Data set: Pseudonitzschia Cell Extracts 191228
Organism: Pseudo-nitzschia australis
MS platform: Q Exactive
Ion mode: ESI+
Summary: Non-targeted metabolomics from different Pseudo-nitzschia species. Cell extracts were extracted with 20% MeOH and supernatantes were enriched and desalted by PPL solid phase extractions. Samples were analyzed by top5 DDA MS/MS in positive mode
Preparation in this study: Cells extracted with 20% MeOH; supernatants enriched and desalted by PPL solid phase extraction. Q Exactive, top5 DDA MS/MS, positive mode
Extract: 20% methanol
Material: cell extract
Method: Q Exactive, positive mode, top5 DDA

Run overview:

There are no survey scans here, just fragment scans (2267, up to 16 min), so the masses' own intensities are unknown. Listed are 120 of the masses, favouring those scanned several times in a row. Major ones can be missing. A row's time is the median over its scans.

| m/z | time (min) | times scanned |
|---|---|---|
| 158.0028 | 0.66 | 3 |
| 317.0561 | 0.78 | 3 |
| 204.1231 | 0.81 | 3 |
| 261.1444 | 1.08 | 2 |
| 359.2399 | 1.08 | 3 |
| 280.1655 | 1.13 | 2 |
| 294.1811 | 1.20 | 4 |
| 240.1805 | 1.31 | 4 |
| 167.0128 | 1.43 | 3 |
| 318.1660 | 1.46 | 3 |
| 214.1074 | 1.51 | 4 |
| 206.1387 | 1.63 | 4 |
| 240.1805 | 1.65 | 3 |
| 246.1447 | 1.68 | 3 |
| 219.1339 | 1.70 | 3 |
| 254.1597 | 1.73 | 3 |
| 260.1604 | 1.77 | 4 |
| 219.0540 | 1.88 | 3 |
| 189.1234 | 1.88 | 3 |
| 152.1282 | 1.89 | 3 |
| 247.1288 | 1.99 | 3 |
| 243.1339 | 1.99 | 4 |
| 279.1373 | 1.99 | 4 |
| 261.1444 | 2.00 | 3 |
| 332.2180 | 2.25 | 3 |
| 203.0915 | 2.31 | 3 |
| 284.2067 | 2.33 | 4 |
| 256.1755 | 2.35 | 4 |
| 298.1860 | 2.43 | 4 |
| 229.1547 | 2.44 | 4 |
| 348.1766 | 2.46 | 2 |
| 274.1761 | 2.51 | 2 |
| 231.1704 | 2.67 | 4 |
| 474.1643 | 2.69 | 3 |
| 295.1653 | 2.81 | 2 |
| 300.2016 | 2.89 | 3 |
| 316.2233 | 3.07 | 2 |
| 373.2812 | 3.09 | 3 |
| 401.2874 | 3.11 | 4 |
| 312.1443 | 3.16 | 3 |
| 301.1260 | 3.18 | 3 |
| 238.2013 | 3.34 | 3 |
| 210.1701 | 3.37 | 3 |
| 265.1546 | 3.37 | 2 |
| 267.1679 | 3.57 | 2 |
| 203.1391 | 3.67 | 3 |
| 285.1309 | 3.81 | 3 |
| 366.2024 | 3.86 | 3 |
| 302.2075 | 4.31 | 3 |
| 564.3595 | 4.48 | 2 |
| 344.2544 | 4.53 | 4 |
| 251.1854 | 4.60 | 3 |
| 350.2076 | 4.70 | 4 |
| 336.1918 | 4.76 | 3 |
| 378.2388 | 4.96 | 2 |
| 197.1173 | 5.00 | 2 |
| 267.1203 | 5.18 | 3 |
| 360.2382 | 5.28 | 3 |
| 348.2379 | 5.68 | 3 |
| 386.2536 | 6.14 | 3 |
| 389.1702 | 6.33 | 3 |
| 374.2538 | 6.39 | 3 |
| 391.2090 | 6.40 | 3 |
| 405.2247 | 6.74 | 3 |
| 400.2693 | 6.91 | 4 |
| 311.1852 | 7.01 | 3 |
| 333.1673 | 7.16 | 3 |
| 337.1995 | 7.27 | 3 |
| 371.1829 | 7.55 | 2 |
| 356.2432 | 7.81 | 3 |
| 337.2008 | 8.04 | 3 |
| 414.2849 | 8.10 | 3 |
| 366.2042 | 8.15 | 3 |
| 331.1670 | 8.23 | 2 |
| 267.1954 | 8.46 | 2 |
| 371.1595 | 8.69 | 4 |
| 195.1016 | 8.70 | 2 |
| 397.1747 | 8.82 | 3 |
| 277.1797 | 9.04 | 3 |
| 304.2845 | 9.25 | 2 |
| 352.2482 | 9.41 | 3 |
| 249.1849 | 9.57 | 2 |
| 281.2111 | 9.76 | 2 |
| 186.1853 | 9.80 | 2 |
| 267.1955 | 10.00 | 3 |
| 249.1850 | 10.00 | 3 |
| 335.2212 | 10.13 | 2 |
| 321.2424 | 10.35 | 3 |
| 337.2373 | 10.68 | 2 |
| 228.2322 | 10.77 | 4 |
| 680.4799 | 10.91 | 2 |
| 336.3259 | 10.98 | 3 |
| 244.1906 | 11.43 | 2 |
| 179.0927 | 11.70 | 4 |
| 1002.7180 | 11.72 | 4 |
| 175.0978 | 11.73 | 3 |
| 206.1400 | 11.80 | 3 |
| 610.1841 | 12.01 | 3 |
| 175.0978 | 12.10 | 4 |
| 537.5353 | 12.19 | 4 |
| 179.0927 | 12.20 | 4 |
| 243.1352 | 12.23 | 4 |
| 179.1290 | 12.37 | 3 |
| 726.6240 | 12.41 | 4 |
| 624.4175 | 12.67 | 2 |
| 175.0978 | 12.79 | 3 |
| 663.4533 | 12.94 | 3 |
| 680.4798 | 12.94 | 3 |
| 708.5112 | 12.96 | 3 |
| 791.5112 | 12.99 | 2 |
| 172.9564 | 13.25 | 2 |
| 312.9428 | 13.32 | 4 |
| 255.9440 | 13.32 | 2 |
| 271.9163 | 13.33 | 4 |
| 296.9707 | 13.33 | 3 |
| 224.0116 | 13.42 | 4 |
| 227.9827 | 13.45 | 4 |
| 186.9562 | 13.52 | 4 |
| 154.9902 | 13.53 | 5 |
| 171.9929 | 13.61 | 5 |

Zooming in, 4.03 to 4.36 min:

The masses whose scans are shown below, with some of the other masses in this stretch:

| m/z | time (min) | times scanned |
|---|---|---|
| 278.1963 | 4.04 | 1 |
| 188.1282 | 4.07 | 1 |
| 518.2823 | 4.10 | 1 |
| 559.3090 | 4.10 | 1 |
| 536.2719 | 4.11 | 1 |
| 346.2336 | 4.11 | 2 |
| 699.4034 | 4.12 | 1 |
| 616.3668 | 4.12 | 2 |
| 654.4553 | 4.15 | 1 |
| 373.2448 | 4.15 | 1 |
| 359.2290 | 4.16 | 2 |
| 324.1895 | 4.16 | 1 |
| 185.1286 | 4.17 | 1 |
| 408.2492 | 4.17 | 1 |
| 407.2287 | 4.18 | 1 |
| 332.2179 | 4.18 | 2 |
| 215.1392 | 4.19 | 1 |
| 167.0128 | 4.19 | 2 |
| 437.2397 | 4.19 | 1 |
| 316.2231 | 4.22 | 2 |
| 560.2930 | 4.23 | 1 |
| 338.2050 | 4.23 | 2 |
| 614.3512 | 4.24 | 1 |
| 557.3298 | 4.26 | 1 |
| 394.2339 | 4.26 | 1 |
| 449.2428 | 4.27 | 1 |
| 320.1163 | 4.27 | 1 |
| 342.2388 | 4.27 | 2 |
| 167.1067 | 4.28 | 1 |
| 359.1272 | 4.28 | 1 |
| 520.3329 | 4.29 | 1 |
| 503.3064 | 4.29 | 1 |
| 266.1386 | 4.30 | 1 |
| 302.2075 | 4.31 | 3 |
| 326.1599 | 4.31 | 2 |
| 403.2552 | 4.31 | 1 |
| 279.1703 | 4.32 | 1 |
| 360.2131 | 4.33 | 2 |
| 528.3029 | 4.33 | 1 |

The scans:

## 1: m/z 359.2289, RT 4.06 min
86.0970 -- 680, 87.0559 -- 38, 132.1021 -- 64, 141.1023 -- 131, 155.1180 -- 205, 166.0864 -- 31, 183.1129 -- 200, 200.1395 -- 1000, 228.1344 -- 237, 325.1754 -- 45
[M+H]+ of C16H30N4O5; a weak lead is Asn-Leu-Ile, CCC(C)C(NC(=O)C(CC(C)C)NC(=O)C(N)CC(N)=O)C(=O)O or something close to it. Likely class: Polypeptides.
Assigned peaks: 228.1344 C10H18N3O3+; 200.1395 C9H18N3O2+; 183.1129 C9H15N2O2+; 155.1180 C8H15N2O+; 141.1023 C7H13N2O+; 132.1021 C6H14NO2+; 86.0970 C5H12N+

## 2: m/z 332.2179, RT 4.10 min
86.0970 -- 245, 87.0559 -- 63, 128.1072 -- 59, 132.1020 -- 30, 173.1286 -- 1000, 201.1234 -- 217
C15H30N3O5+; most likely C15H29N3O5 as [M+H]+. No structure assigned. Likely class: Carboxylic acids and derivatives.
Possible structures for C15H29N3O5 [M+H]+ (probability): Ser-Ile-Ile, CCC(C)C(NC(=O)C(NC(=O)C(N)CO)C(C)CC)C(=O)O 0.16; Ser-Ile-Leu, CCC(C)C(NC(=O)C(N)CO)C(=O)NC(CC(C)C)C(=O)O 0.10; Ser-Leu-Leu, CC(C)CC(NC(=O)C(CC(C)C)NC(=O)C(N)CO)C(=O)O 0.04; Ser-Leu-Ile, CCC(C)C(NC(=O)C(CC(C)C)NC(=O)C(N)CO)C(=O)O 0.04; other 0.66
Assigned peaks: 201.1234 C9H17N2O3+; 173.1286 C8H17N2O2+; 128.1072 C7H14NO+; 87.0559 C3H7N2O+; 86.0970 C5H12N+

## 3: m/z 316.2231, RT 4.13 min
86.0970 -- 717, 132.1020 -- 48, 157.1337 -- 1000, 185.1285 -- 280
C15H30N3O4+; most likely C15H29N3O4 as [M+H]+. No structure assigned.
Possible structures for C15H29N3O4 [M+H]+ (probability): Ala-Ile-Ile, CCC(C)C(NC(=O)C(NC(=O)C(C)N)C(C)CC)C(=O)O 0.08; Ala-Ile-Leu, CCC(C)C(NC(=O)C(C)N)C(=O)NC(CC(C)C)C(=O)O 0.06; Ala-Leu-Ile, CCC(C)C(NC(=O)C(CC(C)C)NC(=O)C(C)N)C(=O)O 0.05; Ala-Leu-Leu, CC(C)CC(NC(=O)C(CC(C)C)NC(=O)C(C)N)C(=O)O 0.03; other 0.78
Assigned peaks: 185.1285 C9H17N2O2+; 157.1337 C8H17N2O+; 132.1020 C6H14NO2+; 86.0970 C5H12N+

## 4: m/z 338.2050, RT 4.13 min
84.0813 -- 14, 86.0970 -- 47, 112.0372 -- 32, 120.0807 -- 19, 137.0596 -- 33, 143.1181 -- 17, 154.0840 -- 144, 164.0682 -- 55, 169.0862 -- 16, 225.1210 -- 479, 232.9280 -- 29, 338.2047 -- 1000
Appears at about the same time as scan 3, and together they fit one molecule, C15H29N3O4, as [M+H]+ there and [M+Na]+ here. So this ion is probably C15H29N3NaO4+.
Assigned peaks: 338.2047 precursor; 225.1210 C9H18N2NaO3+; 164.0682 C7H11NNaO2+; 154.0840 C6H13NNaO2+; 137.0596 C8H9O2+; 120.0807 C8H10N+; 112.0372 C3H7NNaO2+; 86.0970 C5H12N+

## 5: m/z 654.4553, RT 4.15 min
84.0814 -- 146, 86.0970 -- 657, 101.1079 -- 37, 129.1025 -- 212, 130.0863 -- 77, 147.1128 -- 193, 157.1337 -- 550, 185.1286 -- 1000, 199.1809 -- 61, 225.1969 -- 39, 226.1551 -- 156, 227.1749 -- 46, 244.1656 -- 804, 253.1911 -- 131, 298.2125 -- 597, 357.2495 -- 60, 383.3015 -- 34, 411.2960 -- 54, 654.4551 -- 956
Small ions: 157.1337 C8H17N2O+, 147.1128 C6H15N2O2+, 130.0863 C6H12NO2+, 129.1025 C6H13N2O+, 86.0970 C5H12N+. Possible markers: 86.0970 (leucine or isoleucine immonium). No confident formula. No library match.

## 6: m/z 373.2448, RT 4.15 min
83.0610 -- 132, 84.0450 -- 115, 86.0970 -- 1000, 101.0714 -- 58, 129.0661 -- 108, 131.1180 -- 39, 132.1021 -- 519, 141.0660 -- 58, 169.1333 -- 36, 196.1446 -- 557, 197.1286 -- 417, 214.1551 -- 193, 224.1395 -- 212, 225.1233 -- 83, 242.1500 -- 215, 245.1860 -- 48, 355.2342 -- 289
[M+H]+ of C17H32N4O5; a weak lead is Gln-Leu-Ile, CCC(C)C(NC(=O)C(CC(C)C)NC(=O)C(N)CCC(N)=O)C(=O)O or something close to it. Likely class: Carboxylic acids and derivatives.
Assigned peaks: 355.2342 C17H31N4O4+; 245.1860 C12H25N2O3+; 242.1500 C11H20N3O3+; 225.1233 C11H17N2O3+; 224.1395 C11H18N3O2+; 214.1551 C10H20N3O2+; 197.1286 C10H17N2O2+; 196.1446 C10H18N3O+; 141.0660 C6H9N2O2+; 132.1021 C6H14NO2+; 129.0661 C5H9N2O2+; 101.0714 C4H9N2O+; 86.0970 C5H12N+; 84.0450 C4H6NO+; 83.0610 C4H7N2+

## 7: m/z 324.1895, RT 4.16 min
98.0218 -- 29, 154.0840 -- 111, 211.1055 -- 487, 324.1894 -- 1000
C14H27N3NaO4+; most likely C14H27N3O4 as [M+Na]+. No structure assigned.
Assigned peaks: 324.1894 precursor; 211.1055 C8H16N2NaO3+; 154.0840 C6H13NNaO2+; 98.0218 C2H5NNaO2+

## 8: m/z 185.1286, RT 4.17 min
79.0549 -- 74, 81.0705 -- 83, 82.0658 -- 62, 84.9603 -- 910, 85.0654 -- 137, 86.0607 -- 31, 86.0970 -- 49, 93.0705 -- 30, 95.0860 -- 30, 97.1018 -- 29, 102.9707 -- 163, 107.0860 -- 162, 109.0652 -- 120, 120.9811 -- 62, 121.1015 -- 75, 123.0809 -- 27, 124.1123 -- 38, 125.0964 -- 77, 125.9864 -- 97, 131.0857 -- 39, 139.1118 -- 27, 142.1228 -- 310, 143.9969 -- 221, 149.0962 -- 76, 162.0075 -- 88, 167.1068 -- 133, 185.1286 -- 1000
Best ion formula, uncertain: C9H17N2O2+. This spectrum alone may not be enough to confirm it.

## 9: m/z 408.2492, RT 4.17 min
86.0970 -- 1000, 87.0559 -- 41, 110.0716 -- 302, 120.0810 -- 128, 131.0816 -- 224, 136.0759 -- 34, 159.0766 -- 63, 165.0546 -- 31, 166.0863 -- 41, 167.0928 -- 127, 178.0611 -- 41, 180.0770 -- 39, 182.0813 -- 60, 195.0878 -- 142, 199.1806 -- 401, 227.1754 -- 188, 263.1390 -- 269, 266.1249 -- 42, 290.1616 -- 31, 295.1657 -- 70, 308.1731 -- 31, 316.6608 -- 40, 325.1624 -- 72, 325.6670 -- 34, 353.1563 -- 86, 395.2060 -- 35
[M+H]+ of C21H33N3O5; probably Leu-Leu-Tyr, CC(C)CC(N)C(=O)NC(CC(C)C)C(=O)NC(Cc1ccc(O)cc1)C(=O)O or a near isomer.
Possible structures for C21H33N3O5 [M+H]+ (probability): Leu-Leu-Tyr, CC(C)CC(N)C(=O)NC(CC(C)C)C(=O)NC(Cc1ccc(O)cc1)C(=O)O 0.20; Leu-Ile-Tyr, CCC(C)C(NC(=O)C(N)CC(C)C)C(=O)NC(Cc1ccc(O)cc1)C(=O)O 0.05; Ile-Leu-Tyr, CCC(C)C(N)C(=O)NC(CC(C)C)C(=O)NC(Cc1ccc(O)cc1)C(=O)O 0.04; other 0.71
Assigned peaks: 295.1657 C15H23N2O4+; 263.1390 C14H19N2O3+; 227.1754 C12H23N2O2+; 199.1806 C11H23N2O+; 182.0813 C9H12NO3+; 178.0611 C8H8N3O2+; 166.0863 C9H12NO2+; 159.0766 C6H11N2O3+; 131.0816 C5H11N2O2+; 120.0810 C8H10N+; 110.0716 C5H8N3+; 87.0559 C3H7N2O+; 86.0970 C5H12N+

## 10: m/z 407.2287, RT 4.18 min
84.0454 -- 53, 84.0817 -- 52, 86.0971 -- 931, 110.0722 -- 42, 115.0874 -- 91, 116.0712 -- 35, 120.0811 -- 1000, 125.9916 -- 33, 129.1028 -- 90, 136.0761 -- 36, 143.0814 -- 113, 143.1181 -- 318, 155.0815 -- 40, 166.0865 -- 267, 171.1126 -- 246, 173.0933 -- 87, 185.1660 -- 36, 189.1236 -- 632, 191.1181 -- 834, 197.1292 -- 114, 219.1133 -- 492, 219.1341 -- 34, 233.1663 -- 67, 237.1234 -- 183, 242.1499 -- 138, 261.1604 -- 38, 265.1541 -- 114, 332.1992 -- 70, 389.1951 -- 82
C20H31N4O5+; most likely C20H30N4O5 as [M+H]+. No structure assigned. Likely class: Polypeptides.
Possible structures for C20H30N4O5 [M+H]+ (probability): CCC(C)C(NC(=O)CNC(=O)C(Cc1ccccc1)NC(=O)C(C)N)C(=O)O (in silico) 0.10; CC(C)CC(NC(=O)CNC(=O)C(Cc1ccccc1)NC(=O)C(C)N)C(=O)O (in silico) 0.03; other 0.87
Assigned peaks: 242.1499 C11H20N3O3+; 237.1234 C12H17N2O3+; 233.1663 C14H21N2O+; 219.1133 C12H15N2O2+; 197.1292 C10H17N2O2+; 191.1181 C11H15N2O+; 189.1236 C8H17N2O3+; 173.0933 C7H13N2O3+; 171.1126 C8H15N2O2+; 166.0865 C9H12NO2+; 143.1181 C7H15N2O+; 143.0814 C6H11N2O2+; 129.1028 C6H13N2O+; 120.0811 C8H10N+; 115.0874 C5H11N2O+; 110.0722 C5H8N3+; 86.0971 C5H12N+; 84.0817 C5H10N+; 84.0454 C4H6NO+

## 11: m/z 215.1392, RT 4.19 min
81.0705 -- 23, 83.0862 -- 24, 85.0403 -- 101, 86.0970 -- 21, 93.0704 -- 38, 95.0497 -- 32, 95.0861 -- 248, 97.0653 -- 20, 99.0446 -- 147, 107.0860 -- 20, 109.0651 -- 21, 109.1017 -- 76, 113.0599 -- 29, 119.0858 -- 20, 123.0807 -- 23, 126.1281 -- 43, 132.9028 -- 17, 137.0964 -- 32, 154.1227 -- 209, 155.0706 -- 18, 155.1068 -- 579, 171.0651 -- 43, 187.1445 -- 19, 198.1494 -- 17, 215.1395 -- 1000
Best ion formula, uncertain: C10H19N2O3+.
Assigned peaks: 215.1395 precursor; 155.1068 C9H15O2+; 154.1227 C9H16NO+; 137.0964 C9H13O+; 126.1281 C8H16N+; 123.0807 C8H11O+; 113.0599 C6H9O2+; 109.1017 C8H13+; 99.0446 C5H7O2+; 95.0861 C7H11+; 95.0497 C6H7O+; 93.0704 C7H9+; 85.0403 C3H5N2O+; 83.0862 C6H11+

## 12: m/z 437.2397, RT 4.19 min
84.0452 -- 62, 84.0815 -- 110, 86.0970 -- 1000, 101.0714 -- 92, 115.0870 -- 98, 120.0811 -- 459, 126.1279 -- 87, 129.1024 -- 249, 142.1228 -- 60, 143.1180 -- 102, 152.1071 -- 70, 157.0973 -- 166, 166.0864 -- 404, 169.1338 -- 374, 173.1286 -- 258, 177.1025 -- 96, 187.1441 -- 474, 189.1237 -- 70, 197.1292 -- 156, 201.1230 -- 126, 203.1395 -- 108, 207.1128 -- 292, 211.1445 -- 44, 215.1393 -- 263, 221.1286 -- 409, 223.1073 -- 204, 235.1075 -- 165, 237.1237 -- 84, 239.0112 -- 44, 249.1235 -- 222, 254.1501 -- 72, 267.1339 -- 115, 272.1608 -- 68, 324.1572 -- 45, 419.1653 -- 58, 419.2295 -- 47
C21H33N4O6+; most likely C21H32N4O6 as [M+H]+. No structure assigned. Likely class: Polypeptides.
Assigned peaks: 419.2295 C21H31N4O5+; 272.1608 C12H22N3O4+; 267.1339 C13H19N2O4+; 254.1501 C12H20N3O3+; 249.1235 C13H17N2O3+; 237.1237 C12H17N2O3+; 235.1075 C12H15N2O3+; 223.1073 C11H15N2O3+; 221.1286 C12H17N2O2+; 215.1393 C10H19N2O3+; 211.1445 C11H19N2O2+; 207.1128 C11H15N2O2+; 203.1395 C9H19N2O3+; 201.1230 C9H17N2O3+; 197.1292 C10H17N2O2+; 189.1237 C8H17N2O3+; 187.1441 C9H19N2O2+; 177.1025 C10H13N2O+; 173.1286 C8H17N2O2+; 169.1338 C9H17N2O+; 166.0864 C9H12NO2+; 157.0973 C7H13N2O2+; 152.1071 C9H14NO+; 143.1180 C7H15N2O+; 142.1228 C8H16NO+; 129.1024 C6H13N2O+; 126.1279 C8H16N+; 120.0811 C8H10N+; 115.0870 C5H11N2O+; 101.0714 C4H9N2O+; 86.0970 C5H12N+; 84.0815 C5H10N+; 84.0452 C4H6NO+

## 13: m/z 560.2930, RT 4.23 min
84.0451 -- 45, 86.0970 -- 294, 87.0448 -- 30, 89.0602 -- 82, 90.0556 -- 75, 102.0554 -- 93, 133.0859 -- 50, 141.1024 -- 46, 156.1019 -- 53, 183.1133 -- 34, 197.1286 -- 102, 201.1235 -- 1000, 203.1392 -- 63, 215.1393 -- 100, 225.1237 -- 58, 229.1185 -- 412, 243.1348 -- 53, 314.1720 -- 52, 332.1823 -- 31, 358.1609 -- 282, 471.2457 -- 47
C24H42N5O10+; most likely C24H41N5O10 as [M+H]+. No structure assigned.
Assigned peaks: 471.2457 C21H35N4O8+; 358.1609 C15H24N3O7+; 314.1720 C14H24N3O5+; 243.1348 C11H19N2O4+; 229.1185 C10H17N2O4+; 225.1237 C11H17N2O3+; 215.1393 C10H19N2O3+; 203.1392 C9H19N2O3+; 201.1235 C9H17N2O3+; 197.1286 C10H17N2O2+; 156.1019 C8H14NO2+; 141.1024 C7H13N2O+; 133.0859 C6H13O3+; 102.0554 C4H8NO2+; 90.0556 C3H8NO2+; 89.0602 C4H9O2+; 86.0970 C5H12N+; 84.0451 C4H6NO+

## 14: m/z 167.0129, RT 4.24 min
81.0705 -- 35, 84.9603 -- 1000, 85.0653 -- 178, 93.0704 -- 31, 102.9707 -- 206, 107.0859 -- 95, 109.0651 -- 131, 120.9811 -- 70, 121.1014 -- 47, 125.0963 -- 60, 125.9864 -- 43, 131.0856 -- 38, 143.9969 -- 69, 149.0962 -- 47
Probably not a sample metabolite as such: calcium adduct ion, CaC5H7N2O2+.

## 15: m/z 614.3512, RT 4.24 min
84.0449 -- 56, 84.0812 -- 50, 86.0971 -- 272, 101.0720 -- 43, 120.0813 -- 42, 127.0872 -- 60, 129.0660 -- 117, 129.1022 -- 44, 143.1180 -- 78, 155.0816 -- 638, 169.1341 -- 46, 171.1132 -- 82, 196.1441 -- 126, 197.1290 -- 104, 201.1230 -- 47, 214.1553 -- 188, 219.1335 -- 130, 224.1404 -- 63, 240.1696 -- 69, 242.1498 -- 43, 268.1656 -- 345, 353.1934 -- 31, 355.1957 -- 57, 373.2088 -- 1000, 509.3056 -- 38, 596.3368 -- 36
Best ion formula, uncertain: C27H48N7O9+.
Assigned peaks: 373.2088 C16H29N4O6+; 268.1656 C13H22N3O3+; 242.1498 C11H20N3O3+; 224.1404 C11H18N3O2+; 219.1335 C9H19N2O4+; 214.1553 C10H20N3O2+; 201.1230 C9H17N2O3+; 197.1290 C10H17N2O2+; 196.1441 C10H18N3O+; 171.1132 C8H15N2O2+; 169.1341 C9H17N2O+; 155.0816 C7H11N2O2+; 143.1180 C7H15N2O+; 129.1022 C6H13N2O+; 129.0660 C5H9N2O2+; 127.0872 C6H11N2O+; 120.0813 C8H10N+; 101.0720 C4H9N2O+; 86.0971 C5H12N+; 84.0812 C5H10N+; 84.0449 C4H6NO+

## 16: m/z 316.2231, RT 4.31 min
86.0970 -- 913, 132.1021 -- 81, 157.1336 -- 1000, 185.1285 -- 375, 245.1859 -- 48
C15H30N3O4+; most likely C15H29N3O4 as [M+H]+. No structure assigned.
Possible structures for C15H29N3O4 [M+H]+ (probability): Ala-Ile-Ile, CCC(C)C(NC(=O)C(NC(=O)C(C)N)C(C)CC)C(=O)O 0.08; Ala-Ile-Leu, CCC(C)C(NC(=O)C(C)N)C(=O)NC(CC(C)C)C(=O)O 0.06; Ala-Leu-Ile, CCC(C)C(NC(=O)C(CC(C)C)NC(=O)C(C)N)C(=O)O 0.05; Ala-Leu-Leu, CC(C)CC(NC(=O)C(CC(C)C)NC(=O)C(C)N)C(=O)O 0.03; other 0.78
Assigned peaks: 245.1859 C12H25N2O3+; 185.1285 C9H17N2O2+; 157.1336 C8H17N2O+; 132.1021 C6H14NO2+; 86.0970 C5H12N+

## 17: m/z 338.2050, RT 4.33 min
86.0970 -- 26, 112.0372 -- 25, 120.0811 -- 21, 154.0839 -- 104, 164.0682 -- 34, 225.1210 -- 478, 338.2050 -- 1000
Elutes with scan 3, and the two masses fit one molecule, C15H29N3O4, as [M+H]+ there and [M+Na]+ here. That would make the ion C15H29N3NaO4+.
Assigned peaks: 338.2050 precursor; 225.1210 C9H18N2NaO3+; 164.0682 C7H11NNaO2+; 154.0839 C6H13NNaO2+; 120.0811 C8H10N+; 112.0372 C3H7NNaO2+; 86.0970 C5H12N+

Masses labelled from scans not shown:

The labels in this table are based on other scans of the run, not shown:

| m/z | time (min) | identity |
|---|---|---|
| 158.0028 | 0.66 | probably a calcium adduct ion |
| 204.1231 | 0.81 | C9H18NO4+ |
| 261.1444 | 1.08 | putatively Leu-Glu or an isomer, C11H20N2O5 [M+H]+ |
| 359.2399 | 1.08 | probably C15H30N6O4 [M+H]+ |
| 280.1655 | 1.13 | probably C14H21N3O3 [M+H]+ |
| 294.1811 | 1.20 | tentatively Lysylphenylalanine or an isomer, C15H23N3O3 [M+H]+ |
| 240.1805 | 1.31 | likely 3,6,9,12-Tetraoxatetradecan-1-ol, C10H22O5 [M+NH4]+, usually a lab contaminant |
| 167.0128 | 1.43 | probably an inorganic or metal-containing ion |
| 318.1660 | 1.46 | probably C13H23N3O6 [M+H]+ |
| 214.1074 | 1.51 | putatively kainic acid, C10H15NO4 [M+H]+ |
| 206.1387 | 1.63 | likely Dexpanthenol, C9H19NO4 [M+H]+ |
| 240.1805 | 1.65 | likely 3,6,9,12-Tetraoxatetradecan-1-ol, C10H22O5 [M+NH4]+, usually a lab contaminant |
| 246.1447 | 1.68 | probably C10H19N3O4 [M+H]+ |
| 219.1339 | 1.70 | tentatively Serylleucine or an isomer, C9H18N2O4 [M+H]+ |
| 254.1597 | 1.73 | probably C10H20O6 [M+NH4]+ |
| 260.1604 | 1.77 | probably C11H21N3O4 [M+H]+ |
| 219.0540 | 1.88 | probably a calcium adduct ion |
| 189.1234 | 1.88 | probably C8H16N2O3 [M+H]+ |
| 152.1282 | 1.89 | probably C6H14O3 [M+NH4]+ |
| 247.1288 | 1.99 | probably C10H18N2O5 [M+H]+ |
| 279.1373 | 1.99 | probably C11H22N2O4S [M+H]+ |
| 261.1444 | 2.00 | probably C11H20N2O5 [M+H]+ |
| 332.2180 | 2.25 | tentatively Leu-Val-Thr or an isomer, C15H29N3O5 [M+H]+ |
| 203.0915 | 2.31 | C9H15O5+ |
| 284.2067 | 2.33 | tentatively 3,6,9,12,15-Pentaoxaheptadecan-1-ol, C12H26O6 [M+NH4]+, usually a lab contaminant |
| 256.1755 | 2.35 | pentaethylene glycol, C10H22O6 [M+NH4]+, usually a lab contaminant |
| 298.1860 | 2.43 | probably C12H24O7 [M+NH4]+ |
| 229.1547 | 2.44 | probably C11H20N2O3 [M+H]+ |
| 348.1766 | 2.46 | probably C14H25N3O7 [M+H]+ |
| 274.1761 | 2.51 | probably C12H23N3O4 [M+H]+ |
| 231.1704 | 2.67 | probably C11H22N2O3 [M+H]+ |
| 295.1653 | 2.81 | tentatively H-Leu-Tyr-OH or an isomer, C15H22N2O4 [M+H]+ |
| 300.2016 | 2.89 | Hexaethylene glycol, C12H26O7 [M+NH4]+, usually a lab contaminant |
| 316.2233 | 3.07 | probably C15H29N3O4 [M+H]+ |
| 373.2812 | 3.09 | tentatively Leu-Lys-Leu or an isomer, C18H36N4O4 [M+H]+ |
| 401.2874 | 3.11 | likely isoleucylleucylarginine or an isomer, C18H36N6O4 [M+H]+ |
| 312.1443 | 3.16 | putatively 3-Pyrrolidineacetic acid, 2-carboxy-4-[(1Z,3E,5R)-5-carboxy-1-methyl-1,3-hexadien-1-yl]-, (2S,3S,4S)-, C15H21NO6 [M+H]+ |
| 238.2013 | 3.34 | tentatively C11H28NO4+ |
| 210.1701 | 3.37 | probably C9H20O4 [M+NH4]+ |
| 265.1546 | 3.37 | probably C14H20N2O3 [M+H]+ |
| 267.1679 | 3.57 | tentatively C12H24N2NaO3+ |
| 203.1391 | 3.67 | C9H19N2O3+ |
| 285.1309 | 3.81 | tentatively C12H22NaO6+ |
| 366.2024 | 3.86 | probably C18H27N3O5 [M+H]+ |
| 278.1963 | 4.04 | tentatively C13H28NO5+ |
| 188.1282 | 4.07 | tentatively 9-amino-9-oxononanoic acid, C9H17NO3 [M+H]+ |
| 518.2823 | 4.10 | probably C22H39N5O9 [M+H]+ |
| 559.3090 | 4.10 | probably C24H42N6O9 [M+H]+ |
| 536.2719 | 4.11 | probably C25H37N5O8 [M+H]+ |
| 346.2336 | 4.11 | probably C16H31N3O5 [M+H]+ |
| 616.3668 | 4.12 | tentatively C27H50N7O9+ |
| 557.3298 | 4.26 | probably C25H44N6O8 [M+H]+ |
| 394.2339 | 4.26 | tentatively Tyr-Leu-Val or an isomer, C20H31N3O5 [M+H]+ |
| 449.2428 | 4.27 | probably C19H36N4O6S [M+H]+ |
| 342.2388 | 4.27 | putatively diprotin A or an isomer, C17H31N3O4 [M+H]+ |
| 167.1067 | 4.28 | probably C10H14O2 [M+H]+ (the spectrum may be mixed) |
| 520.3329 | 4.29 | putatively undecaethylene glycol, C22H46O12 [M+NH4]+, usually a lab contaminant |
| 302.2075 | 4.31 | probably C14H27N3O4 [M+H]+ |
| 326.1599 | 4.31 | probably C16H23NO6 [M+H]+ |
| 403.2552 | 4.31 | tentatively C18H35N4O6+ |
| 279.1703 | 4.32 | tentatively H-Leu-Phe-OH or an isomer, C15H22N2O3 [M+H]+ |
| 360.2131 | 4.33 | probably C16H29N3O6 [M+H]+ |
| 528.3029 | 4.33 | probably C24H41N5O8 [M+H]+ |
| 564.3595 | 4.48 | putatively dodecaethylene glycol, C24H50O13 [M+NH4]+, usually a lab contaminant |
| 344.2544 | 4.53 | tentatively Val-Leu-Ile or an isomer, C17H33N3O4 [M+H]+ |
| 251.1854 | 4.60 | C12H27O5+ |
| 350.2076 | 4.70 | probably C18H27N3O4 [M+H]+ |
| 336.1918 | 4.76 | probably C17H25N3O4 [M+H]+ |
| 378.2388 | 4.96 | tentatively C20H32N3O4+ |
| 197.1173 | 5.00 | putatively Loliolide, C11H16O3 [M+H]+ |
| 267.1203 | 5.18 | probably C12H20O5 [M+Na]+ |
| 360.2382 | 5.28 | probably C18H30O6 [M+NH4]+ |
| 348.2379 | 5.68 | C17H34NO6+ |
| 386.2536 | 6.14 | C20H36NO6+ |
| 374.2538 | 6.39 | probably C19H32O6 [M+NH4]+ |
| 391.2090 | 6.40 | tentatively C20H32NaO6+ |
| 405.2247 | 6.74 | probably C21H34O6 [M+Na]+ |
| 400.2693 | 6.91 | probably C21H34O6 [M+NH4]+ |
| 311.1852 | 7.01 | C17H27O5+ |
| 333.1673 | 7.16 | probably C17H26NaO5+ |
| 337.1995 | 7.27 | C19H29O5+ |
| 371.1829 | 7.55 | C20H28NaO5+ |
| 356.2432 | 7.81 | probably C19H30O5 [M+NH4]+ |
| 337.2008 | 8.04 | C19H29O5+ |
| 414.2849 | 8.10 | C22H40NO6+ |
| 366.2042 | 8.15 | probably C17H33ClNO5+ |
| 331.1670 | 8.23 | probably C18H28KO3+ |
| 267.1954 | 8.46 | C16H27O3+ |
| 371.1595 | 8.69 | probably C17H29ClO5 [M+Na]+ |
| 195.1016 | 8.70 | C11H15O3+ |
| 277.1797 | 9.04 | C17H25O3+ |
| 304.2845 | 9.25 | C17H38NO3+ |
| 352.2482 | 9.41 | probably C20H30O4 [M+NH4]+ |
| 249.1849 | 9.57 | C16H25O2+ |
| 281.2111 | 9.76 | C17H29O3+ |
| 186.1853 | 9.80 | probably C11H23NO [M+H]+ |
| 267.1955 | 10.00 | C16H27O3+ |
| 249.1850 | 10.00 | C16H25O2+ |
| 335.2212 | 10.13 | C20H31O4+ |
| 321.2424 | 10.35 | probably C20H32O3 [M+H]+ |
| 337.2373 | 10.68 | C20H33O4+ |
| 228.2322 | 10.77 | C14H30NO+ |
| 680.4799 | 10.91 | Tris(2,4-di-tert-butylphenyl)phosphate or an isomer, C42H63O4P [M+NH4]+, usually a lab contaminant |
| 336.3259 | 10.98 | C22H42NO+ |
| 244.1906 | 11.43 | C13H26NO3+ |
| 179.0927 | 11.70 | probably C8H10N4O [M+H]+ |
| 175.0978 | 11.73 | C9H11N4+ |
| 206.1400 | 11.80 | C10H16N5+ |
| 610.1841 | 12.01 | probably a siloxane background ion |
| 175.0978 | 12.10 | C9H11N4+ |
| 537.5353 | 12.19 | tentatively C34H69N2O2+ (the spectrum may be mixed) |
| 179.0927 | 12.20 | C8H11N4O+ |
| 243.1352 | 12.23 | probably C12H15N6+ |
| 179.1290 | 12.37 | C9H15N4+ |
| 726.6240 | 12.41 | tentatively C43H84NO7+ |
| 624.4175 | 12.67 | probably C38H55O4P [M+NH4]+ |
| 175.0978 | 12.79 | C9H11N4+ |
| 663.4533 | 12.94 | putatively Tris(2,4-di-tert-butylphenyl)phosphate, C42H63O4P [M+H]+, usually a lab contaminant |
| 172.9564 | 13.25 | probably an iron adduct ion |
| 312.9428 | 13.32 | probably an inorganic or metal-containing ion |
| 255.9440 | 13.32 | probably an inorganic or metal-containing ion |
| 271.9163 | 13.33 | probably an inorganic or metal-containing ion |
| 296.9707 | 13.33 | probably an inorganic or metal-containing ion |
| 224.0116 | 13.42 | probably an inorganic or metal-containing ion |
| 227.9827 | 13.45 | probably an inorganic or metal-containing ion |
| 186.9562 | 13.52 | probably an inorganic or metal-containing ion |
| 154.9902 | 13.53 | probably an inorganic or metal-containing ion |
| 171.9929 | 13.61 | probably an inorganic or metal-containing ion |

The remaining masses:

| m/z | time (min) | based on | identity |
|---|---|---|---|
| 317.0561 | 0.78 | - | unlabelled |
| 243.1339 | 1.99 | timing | probably [M+H-H2O]+ of the molecule that gives 261.1444 (C11H20N2O5) |
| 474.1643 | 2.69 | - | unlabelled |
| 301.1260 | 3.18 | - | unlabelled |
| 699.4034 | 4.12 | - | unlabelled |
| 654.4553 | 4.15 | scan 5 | unlabelled |
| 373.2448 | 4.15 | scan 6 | tentatively Gln-Leu-Ile or an isomer, C17H32N4O5 [M+H]+ |
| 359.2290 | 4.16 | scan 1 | tentatively Asn-Leu-Ile or an isomer, C16H30N4O5 [M+H]+ |
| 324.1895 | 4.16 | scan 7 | probably C14H27N3O4 [M+Na]+ |
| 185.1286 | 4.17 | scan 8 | tentatively C9H17N2O2+ |
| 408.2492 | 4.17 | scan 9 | likely Leu-Leu-Tyr or an isomer, C21H33N3O5 [M+H]+ |
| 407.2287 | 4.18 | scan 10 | probably C20H30N4O5 [M+H]+ |
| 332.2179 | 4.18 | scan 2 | probably C15H29N3O5 [M+H]+ |
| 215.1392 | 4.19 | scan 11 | tentatively C10H19N2O3+ |
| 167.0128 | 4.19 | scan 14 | probably a calcium adduct ion |
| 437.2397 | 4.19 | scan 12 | probably C21H32N4O6 [M+H]+ |
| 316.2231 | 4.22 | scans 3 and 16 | probably C15H29N3O4 [M+H]+ |
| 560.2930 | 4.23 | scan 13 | probably C24H41N5O10 [M+H]+ |
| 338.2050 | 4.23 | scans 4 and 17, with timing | probably [M+Na]+ of the molecule that gives 316.2231 (C15H29N3O4) |
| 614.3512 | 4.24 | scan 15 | tentatively C27H48N7O9+ |
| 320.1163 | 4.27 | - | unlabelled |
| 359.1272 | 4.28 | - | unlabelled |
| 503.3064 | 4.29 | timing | probably [M+H]+ of the molecule that gives 520.3329 (putatively undecaethylene glycol), usually a lab contaminant |
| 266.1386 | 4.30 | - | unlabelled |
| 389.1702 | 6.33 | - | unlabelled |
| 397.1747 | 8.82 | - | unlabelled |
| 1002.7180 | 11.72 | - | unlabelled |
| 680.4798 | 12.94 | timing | probably [M+NH4]+ of the molecule that gives 663.4533 (putatively Tris(2,4-di-tert-butylphenyl)phosphate), usually a lab contaminant |
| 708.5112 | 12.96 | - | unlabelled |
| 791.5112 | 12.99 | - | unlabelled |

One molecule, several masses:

- At 2.00 min, 2 masses probably come from one molecule, C11H20N2O5: 261.1444 [M+H]+ and 243.1339 [M+H-H2O]+.
- At 4.22 min, 2 masses probably come from one molecule, C15H29N3O4: 316.2231 [M+H]+ and 338.2050 [M+Na]+.
- At 4.29 min, 2 masses probably come from one molecule, putatively undecaethylene glycol (C22H46O12), usually a lab contaminant: 520.3329 [M+NH4]+ and 503.3064 [M+H]+.
- At 12.94 min, 2 masses probably come from one molecule, putatively Tris(2,4-di-tert-butylphenyl)phosphate (C42H63O4P), usually a lab contaminant: 663.4533 [M+H]+ and 680.4798 [M+NH4]+.